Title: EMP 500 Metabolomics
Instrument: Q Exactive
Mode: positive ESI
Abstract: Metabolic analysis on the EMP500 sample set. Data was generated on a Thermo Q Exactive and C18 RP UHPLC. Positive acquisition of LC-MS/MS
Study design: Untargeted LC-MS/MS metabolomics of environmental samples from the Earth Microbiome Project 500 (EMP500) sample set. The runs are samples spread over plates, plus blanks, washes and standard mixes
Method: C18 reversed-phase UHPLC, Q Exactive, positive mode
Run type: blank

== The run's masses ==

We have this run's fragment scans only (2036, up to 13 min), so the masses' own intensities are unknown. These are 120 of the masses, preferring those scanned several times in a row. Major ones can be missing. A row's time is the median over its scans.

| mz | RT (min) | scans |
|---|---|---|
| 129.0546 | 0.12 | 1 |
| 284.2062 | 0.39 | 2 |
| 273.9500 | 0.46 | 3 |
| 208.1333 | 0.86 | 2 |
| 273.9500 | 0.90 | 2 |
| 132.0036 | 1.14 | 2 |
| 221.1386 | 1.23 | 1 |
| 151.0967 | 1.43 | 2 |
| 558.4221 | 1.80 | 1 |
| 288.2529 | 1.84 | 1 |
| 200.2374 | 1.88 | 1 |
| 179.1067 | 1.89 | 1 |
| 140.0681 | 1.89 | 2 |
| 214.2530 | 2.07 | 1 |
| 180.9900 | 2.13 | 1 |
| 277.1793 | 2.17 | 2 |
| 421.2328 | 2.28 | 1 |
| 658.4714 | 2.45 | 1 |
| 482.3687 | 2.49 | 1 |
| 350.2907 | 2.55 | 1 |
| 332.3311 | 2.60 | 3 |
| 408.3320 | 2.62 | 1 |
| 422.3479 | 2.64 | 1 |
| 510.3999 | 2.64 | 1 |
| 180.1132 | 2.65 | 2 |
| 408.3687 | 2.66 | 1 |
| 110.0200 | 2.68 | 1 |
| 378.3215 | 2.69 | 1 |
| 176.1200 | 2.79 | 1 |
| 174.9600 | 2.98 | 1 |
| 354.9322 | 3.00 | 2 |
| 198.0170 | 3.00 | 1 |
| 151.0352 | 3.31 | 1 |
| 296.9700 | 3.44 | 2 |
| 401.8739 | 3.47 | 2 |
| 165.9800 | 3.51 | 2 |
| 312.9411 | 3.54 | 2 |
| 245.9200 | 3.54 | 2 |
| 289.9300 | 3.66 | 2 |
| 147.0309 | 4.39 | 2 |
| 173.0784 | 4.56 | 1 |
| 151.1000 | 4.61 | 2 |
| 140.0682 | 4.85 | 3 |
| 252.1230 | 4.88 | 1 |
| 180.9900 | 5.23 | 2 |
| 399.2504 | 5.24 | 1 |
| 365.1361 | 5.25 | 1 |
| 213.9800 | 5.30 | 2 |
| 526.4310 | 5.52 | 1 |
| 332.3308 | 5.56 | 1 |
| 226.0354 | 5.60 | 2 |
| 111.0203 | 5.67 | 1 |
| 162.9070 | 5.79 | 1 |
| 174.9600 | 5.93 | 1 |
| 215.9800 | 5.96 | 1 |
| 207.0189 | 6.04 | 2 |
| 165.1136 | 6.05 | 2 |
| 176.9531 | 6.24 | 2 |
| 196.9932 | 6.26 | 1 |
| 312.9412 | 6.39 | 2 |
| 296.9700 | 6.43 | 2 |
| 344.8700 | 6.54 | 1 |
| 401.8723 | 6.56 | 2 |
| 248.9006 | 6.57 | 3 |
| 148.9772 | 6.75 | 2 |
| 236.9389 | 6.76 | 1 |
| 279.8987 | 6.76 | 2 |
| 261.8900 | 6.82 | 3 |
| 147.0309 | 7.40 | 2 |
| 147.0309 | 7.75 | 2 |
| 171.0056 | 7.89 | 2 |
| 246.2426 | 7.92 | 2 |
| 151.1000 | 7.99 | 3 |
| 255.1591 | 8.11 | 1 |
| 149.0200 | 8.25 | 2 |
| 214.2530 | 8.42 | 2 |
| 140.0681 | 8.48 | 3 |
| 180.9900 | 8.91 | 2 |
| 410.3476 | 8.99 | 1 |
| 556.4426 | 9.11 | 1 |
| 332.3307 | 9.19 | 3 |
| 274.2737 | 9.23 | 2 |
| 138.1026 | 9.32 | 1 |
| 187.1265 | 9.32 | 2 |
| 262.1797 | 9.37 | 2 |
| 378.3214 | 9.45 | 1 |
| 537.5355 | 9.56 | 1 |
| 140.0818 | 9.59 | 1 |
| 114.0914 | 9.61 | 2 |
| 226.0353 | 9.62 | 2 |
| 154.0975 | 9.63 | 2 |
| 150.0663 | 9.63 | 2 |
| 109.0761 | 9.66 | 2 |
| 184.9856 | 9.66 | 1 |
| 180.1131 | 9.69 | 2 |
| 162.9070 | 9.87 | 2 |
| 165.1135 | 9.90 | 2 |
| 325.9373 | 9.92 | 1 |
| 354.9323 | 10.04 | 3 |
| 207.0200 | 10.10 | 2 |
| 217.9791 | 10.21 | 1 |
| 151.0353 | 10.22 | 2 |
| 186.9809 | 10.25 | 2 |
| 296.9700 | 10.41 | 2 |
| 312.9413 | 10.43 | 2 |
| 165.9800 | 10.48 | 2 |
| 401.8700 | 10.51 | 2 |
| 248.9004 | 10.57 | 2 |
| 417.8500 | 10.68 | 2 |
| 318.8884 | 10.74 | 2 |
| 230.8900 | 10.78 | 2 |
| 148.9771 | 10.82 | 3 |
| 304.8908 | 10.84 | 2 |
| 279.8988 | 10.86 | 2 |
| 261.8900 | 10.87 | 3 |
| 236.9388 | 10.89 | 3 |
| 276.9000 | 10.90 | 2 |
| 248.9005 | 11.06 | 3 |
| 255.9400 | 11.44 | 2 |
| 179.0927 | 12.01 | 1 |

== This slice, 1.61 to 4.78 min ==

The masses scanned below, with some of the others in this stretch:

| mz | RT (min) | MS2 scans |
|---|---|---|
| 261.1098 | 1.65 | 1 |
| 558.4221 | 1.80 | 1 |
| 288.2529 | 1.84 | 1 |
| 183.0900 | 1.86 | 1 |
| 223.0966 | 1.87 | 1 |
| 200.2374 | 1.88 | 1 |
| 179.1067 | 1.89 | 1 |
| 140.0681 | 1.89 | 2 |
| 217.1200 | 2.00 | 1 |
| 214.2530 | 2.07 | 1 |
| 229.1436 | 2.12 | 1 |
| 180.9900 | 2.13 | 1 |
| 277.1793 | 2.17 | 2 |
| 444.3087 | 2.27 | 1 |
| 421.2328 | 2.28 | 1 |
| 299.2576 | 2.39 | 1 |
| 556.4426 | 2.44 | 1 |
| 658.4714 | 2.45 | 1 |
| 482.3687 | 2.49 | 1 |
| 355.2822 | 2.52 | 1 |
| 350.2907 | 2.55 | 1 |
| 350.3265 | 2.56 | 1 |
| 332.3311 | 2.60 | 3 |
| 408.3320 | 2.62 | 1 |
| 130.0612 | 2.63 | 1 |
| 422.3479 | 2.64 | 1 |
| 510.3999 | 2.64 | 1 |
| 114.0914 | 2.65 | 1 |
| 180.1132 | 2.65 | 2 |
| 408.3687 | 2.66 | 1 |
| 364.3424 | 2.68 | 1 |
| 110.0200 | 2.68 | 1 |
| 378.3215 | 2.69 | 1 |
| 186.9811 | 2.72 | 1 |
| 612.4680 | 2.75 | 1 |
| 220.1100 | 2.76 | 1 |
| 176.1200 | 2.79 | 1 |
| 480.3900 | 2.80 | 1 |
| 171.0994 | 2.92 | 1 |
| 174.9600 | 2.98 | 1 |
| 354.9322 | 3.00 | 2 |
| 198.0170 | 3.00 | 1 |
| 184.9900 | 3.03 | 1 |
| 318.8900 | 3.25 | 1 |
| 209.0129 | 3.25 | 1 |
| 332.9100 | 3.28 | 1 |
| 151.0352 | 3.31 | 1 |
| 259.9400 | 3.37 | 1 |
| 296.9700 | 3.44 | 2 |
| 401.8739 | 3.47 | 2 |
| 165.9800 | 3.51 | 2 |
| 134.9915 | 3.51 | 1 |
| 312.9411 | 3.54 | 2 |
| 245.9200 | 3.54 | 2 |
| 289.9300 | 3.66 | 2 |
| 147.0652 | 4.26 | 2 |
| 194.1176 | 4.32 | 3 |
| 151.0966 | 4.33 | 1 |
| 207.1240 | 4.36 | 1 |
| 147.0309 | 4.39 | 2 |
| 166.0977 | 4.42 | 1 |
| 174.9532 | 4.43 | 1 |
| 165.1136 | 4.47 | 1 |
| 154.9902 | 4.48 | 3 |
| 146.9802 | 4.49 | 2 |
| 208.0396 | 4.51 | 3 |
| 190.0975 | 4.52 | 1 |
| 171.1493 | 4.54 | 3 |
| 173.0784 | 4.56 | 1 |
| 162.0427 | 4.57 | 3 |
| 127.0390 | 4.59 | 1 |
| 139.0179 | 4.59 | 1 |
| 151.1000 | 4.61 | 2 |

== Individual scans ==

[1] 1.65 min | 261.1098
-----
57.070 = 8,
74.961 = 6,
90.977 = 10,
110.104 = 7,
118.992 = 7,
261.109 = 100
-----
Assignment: Tentative composition C13H18NaO4+.

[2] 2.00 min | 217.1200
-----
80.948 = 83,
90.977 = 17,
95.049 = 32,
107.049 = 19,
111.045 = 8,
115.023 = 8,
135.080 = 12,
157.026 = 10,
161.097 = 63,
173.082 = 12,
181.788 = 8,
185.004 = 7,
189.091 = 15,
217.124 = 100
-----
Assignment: Unknown.

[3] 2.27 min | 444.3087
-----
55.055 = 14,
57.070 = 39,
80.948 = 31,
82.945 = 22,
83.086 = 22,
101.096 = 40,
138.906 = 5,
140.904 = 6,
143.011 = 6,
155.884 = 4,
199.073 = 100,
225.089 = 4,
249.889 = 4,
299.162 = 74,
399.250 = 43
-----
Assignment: C20H47NO7P+; most likely C20H43O7P as [M+NH4]+. No structure assigned.
Assigned peaks: 55.055 C4H7+; 57.070 C4H9+; 83.086 C6H11+; 101.096 C6H13O+; 143.011 C2H8O5P+; 199.073 C6H16O5P+; 225.089 C8H18O5P+; 299.162 C12H28O6P+; 399.250 C18H40O7P+ loss of C2H7N

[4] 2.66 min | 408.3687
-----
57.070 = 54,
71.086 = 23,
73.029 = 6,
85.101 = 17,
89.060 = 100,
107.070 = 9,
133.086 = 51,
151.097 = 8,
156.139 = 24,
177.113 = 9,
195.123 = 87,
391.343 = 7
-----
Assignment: Composition C22H50NO5+; not identified further. Class: Organooxygen compounds.
Assigned peaks: 57.070 C4H9+; 71.086 C5H11+; 73.029 C3H5O2+; 85.101 C6H13+; 107.070 C4H11O3+; 151.097 C6H15O4+; 156.139 C9H18NO+; 195.123 C8H19O5+; 391.343 C22H47O5+ loss of NH3

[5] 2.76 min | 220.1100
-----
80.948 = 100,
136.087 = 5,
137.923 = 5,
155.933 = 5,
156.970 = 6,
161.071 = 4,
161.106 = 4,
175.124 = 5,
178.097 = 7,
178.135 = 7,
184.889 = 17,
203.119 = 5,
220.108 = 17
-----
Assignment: Tentative composition C11H19KNO+. Another ion of the same compound would help confirm this. Much of the strong signal is not assigned to this ion.

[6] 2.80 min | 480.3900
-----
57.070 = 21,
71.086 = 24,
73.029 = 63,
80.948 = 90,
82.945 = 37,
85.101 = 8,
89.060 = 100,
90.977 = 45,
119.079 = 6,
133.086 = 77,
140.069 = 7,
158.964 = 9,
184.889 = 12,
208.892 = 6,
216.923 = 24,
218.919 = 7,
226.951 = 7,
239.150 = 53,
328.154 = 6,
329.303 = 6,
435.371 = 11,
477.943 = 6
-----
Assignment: No confident match or formula.

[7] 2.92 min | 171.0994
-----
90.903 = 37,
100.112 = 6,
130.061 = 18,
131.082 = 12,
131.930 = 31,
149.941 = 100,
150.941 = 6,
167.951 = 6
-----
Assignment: No confident match or formula.

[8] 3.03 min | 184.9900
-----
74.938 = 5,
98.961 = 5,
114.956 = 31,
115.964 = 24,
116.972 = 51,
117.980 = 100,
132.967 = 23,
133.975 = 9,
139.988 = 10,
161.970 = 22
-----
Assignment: Likely inorganic or metal-containing ion.

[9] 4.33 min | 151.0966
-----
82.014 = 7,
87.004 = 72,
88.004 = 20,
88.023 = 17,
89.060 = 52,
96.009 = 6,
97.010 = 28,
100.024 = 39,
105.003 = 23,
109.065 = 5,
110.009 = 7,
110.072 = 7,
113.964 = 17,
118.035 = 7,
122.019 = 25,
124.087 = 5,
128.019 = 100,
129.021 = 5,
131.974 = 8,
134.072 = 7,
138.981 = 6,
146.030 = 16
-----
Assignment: Composition C6H15O4+; not identified further. Much of the strong signal is not assigned to this ion.

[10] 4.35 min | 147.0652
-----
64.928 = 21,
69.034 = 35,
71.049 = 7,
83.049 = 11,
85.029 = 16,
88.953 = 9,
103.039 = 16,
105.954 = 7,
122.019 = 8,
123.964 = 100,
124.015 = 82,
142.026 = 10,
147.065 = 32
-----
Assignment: Composition C6H11O4+; not identified further. Possibly formed in the source. Much of the strong signal is not assigned to this ion.

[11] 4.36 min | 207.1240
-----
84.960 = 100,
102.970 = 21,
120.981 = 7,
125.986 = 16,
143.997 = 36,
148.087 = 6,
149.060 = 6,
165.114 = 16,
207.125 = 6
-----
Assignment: Tentative composition C10H15N4O+. The call may need more than this one scan. Much of the strong signal is not assigned to this ion.

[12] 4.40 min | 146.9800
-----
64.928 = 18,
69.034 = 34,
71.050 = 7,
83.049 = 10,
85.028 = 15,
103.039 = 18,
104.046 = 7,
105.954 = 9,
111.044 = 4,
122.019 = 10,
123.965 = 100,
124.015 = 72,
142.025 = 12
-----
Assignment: No confident match or formula.

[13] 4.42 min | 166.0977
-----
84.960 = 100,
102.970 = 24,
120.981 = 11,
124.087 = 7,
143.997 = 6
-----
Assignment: Tentative composition C8H12N3O+. The call may need more than this one scan. Much of the strong signal is not assigned to this ion.

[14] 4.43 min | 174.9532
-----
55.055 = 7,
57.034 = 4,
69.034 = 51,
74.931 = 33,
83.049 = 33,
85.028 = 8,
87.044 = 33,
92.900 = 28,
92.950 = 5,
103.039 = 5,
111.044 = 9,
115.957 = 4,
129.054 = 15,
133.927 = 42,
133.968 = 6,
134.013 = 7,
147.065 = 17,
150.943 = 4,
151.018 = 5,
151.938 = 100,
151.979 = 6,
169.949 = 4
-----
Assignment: Likely inorganic or metal-containing ion. This scan alone may not settle the call.

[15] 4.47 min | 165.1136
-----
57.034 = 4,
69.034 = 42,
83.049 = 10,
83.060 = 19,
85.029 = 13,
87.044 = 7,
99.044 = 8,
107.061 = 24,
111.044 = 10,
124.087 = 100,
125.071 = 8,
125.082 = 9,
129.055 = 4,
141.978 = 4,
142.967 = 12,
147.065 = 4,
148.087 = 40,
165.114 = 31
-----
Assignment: Tentative composition C8H13N4+.
Assigned peaks: 83.060 C4H7N2+ loss of C4H6N2; 107.061 C6H7N2+ loss of C2H6N2; 124.087 C6H10N3+ loss of C2H3N; 125.082 C5H9N4+ loss of C3H4; 148.087 C8H10N3+ loss of NH3; 165.114 C8H13N4+ precursor

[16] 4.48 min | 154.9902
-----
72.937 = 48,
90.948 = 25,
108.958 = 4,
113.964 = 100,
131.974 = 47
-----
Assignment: Likely inorganic or metal-containing ion.

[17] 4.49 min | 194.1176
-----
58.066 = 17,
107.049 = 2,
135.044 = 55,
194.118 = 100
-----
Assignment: Tentatively (4-carboxyphenyl)methyl-trimethylazanium, C[N+](C)(C)Cc1ccc(C(=O)O)cc1 (C11H16NO2, [M]+).
Ranked candidates for C11H16NO2 [M]+: 58% (4-carboxyphenyl)methyl-trimethylazanium, C[N+](C)(C)Cc1ccc(C(=O)O)cc1; 6% (3-carboxyphenyl)methyl-trimethylazanium, C[N+](C)(C)Cc1cccc(C(=O)O)c1; 36% none of these
Assigned peaks: 58.066 C3H8N+; 107.049 C7H7O+ loss of C4H9NO; 135.044 C8H7O2+ loss of C3H9N; 194.118 C11H16NO2+ precursor

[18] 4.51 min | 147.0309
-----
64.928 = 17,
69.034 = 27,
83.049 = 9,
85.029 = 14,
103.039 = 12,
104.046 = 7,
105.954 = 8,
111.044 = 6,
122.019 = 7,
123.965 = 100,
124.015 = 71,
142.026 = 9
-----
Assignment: Unknown.

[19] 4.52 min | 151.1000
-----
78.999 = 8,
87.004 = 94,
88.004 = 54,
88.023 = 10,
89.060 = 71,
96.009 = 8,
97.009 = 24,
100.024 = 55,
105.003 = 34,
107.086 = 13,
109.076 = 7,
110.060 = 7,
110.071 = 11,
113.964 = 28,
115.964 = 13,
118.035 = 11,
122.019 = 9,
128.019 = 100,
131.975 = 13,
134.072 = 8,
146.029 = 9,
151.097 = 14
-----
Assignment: Unknown.

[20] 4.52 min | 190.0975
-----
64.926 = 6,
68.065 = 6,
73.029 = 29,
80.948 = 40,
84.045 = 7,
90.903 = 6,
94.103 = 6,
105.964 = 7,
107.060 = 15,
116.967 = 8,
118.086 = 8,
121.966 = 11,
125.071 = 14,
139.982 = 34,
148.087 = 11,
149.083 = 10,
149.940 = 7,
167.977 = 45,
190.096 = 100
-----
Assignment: Losses from the precursor: C2H2O to 148.087.

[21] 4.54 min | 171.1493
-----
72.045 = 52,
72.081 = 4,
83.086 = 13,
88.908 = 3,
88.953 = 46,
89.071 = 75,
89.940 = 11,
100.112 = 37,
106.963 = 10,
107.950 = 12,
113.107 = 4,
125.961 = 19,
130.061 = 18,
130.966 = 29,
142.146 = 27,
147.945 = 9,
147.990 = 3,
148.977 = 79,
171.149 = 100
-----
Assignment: C9H19N2O+; most likely C9H18N2O as [M+H]+. No structure assigned.

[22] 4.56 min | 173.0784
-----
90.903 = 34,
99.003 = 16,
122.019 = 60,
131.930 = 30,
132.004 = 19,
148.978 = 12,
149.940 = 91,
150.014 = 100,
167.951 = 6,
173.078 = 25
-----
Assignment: Tentative composition C6H14NaO4+. This scan alone may not settle the call. Much of the strong signal is not assigned to this ion.

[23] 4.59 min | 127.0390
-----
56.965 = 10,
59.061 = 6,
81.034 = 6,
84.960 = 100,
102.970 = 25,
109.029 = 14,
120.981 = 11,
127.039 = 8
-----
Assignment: Tentative composition C6H7O3+. Much of the strong signal is not assigned to this ion.

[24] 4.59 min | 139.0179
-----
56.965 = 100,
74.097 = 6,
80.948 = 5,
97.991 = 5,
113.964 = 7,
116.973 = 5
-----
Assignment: Likely inorganic or metal-containing ion.

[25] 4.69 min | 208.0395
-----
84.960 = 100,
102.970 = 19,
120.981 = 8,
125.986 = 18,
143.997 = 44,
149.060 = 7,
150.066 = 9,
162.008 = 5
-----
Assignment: Likely calcium adduct ion: CaC7H10N3O2+.

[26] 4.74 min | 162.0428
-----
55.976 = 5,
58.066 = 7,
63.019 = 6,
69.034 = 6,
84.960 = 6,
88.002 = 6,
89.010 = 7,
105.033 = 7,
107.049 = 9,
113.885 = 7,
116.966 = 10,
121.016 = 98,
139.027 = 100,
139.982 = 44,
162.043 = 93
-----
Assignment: Unknown.

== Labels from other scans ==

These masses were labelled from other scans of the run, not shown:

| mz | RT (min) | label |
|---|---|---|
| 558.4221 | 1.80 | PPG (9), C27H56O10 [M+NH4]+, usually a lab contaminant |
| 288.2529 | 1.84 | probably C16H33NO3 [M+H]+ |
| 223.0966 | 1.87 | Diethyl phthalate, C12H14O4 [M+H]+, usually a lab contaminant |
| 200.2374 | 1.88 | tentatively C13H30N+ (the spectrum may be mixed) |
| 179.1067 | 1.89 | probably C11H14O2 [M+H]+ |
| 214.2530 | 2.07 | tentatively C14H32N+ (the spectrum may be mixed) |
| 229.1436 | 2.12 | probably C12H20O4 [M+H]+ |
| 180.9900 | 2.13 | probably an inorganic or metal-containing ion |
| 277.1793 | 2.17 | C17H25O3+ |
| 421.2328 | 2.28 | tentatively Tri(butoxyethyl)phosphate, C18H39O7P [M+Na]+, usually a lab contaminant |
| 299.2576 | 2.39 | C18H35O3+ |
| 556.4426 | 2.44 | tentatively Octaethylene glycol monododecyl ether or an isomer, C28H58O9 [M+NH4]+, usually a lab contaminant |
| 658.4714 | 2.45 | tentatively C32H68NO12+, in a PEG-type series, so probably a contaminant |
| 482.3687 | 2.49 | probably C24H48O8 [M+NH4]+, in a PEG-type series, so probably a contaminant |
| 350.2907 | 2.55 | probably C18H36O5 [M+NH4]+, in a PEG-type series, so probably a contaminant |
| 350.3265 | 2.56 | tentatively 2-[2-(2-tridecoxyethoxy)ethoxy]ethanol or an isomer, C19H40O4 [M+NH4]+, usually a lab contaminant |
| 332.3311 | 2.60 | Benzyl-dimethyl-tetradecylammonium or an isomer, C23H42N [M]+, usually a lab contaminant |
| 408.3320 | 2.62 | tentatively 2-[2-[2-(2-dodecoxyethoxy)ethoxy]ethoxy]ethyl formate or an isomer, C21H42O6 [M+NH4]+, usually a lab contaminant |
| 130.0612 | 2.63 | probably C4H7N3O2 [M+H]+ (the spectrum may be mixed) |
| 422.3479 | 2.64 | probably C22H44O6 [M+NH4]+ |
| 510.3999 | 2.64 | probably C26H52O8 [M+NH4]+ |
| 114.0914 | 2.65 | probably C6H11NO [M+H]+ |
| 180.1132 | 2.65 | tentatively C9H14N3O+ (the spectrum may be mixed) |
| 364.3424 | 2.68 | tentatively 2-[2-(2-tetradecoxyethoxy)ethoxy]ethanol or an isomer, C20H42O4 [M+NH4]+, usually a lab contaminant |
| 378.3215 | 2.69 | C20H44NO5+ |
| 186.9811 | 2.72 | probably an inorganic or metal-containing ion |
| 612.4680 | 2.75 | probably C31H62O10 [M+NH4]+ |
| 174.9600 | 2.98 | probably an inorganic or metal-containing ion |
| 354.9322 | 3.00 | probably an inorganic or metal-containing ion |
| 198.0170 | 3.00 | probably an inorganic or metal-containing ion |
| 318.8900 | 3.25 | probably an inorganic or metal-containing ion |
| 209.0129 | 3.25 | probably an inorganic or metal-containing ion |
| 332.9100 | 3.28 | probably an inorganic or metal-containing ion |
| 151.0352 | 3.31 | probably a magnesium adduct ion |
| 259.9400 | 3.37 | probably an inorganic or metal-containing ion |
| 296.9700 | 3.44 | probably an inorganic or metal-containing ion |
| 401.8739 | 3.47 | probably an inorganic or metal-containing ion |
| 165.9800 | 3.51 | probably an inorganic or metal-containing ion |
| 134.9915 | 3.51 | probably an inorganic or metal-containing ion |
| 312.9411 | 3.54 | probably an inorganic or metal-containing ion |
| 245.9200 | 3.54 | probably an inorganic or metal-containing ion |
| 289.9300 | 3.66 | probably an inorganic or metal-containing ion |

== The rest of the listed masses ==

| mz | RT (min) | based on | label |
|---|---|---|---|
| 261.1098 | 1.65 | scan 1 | tentatively C13H18NaO4+ |
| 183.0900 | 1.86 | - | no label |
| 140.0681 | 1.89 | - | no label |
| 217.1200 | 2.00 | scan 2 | no label |
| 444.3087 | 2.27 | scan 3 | probably C20H43O7P [M+NH4]+ |
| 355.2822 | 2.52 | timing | probably [M+Na]+ of the molecule that gives 350.3265 (tentatively 2-[2-(2-tridecoxyethoxy)ethoxy]ethanol or an isomer), usually a lab contaminant |
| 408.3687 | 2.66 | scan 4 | C22H50NO5+ |
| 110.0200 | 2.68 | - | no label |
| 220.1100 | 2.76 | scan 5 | tentatively C11H19KNO+ (the spectrum may be mixed) |
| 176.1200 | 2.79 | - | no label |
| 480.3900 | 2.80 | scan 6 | no label |
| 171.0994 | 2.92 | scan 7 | no label |
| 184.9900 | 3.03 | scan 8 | probably an inorganic or metal-containing ion |
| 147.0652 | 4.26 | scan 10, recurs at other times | probably C6H11O4+ (the spectrum may be mixed) (perhaps background, or a peak's tail) |
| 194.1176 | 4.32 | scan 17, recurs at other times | tentatively (4-carboxyphenyl)methyl-trimethylazanium, C11H16NO2 [M]+, usually a lab contaminant (perhaps background, or a peak's tail) |
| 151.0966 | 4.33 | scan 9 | probably C6H15O4+ (the spectrum may be mixed) |
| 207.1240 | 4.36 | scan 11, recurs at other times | tentatively C10H15N4O+ (the spectrum may be mixed) (perhaps background, or a peak's tail) |
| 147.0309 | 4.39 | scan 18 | no label |
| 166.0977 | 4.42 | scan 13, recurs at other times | tentatively C8H12N3O+ (the spectrum may be mixed) (perhaps background, or a peak's tail) |
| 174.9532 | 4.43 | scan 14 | probably an inorganic or metal-containing ion |
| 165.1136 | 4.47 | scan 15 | tentatively C8H13N4+ |
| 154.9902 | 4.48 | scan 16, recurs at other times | probably an inorganic or metal-containing ion (perhaps background, or a peak's tail) |
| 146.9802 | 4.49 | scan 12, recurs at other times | no label (perhaps background, or a peak's tail) |
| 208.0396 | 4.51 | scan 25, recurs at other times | probably a calcium adduct ion (perhaps background, or a peak's tail) |
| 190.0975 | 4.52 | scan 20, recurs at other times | no label (perhaps background, or a peak's tail) |
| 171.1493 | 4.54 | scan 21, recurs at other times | probably C9H18N2O [M+H]+ (perhaps background, or a peak's tail) |
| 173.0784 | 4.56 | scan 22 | tentatively C6H14NaO4+ (the spectrum may be mixed) |
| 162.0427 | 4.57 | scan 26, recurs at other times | no label (perhaps background, or a peak's tail) |
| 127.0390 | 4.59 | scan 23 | tentatively C6H7O3+ (the spectrum may be mixed) |
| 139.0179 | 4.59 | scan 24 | probably an inorganic or metal-containing ion |
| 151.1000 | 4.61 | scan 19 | no label |

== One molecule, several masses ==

- At 2.56 min, 2 masses probably come from one molecule, tentatively 2-[2-(2-tridecoxyethoxy)ethoxy]ethanol or an isomer (C19H40O4), usually a lab contaminant: 350.3265 [M+NH4]+ and 355.2822 [M+Na]+.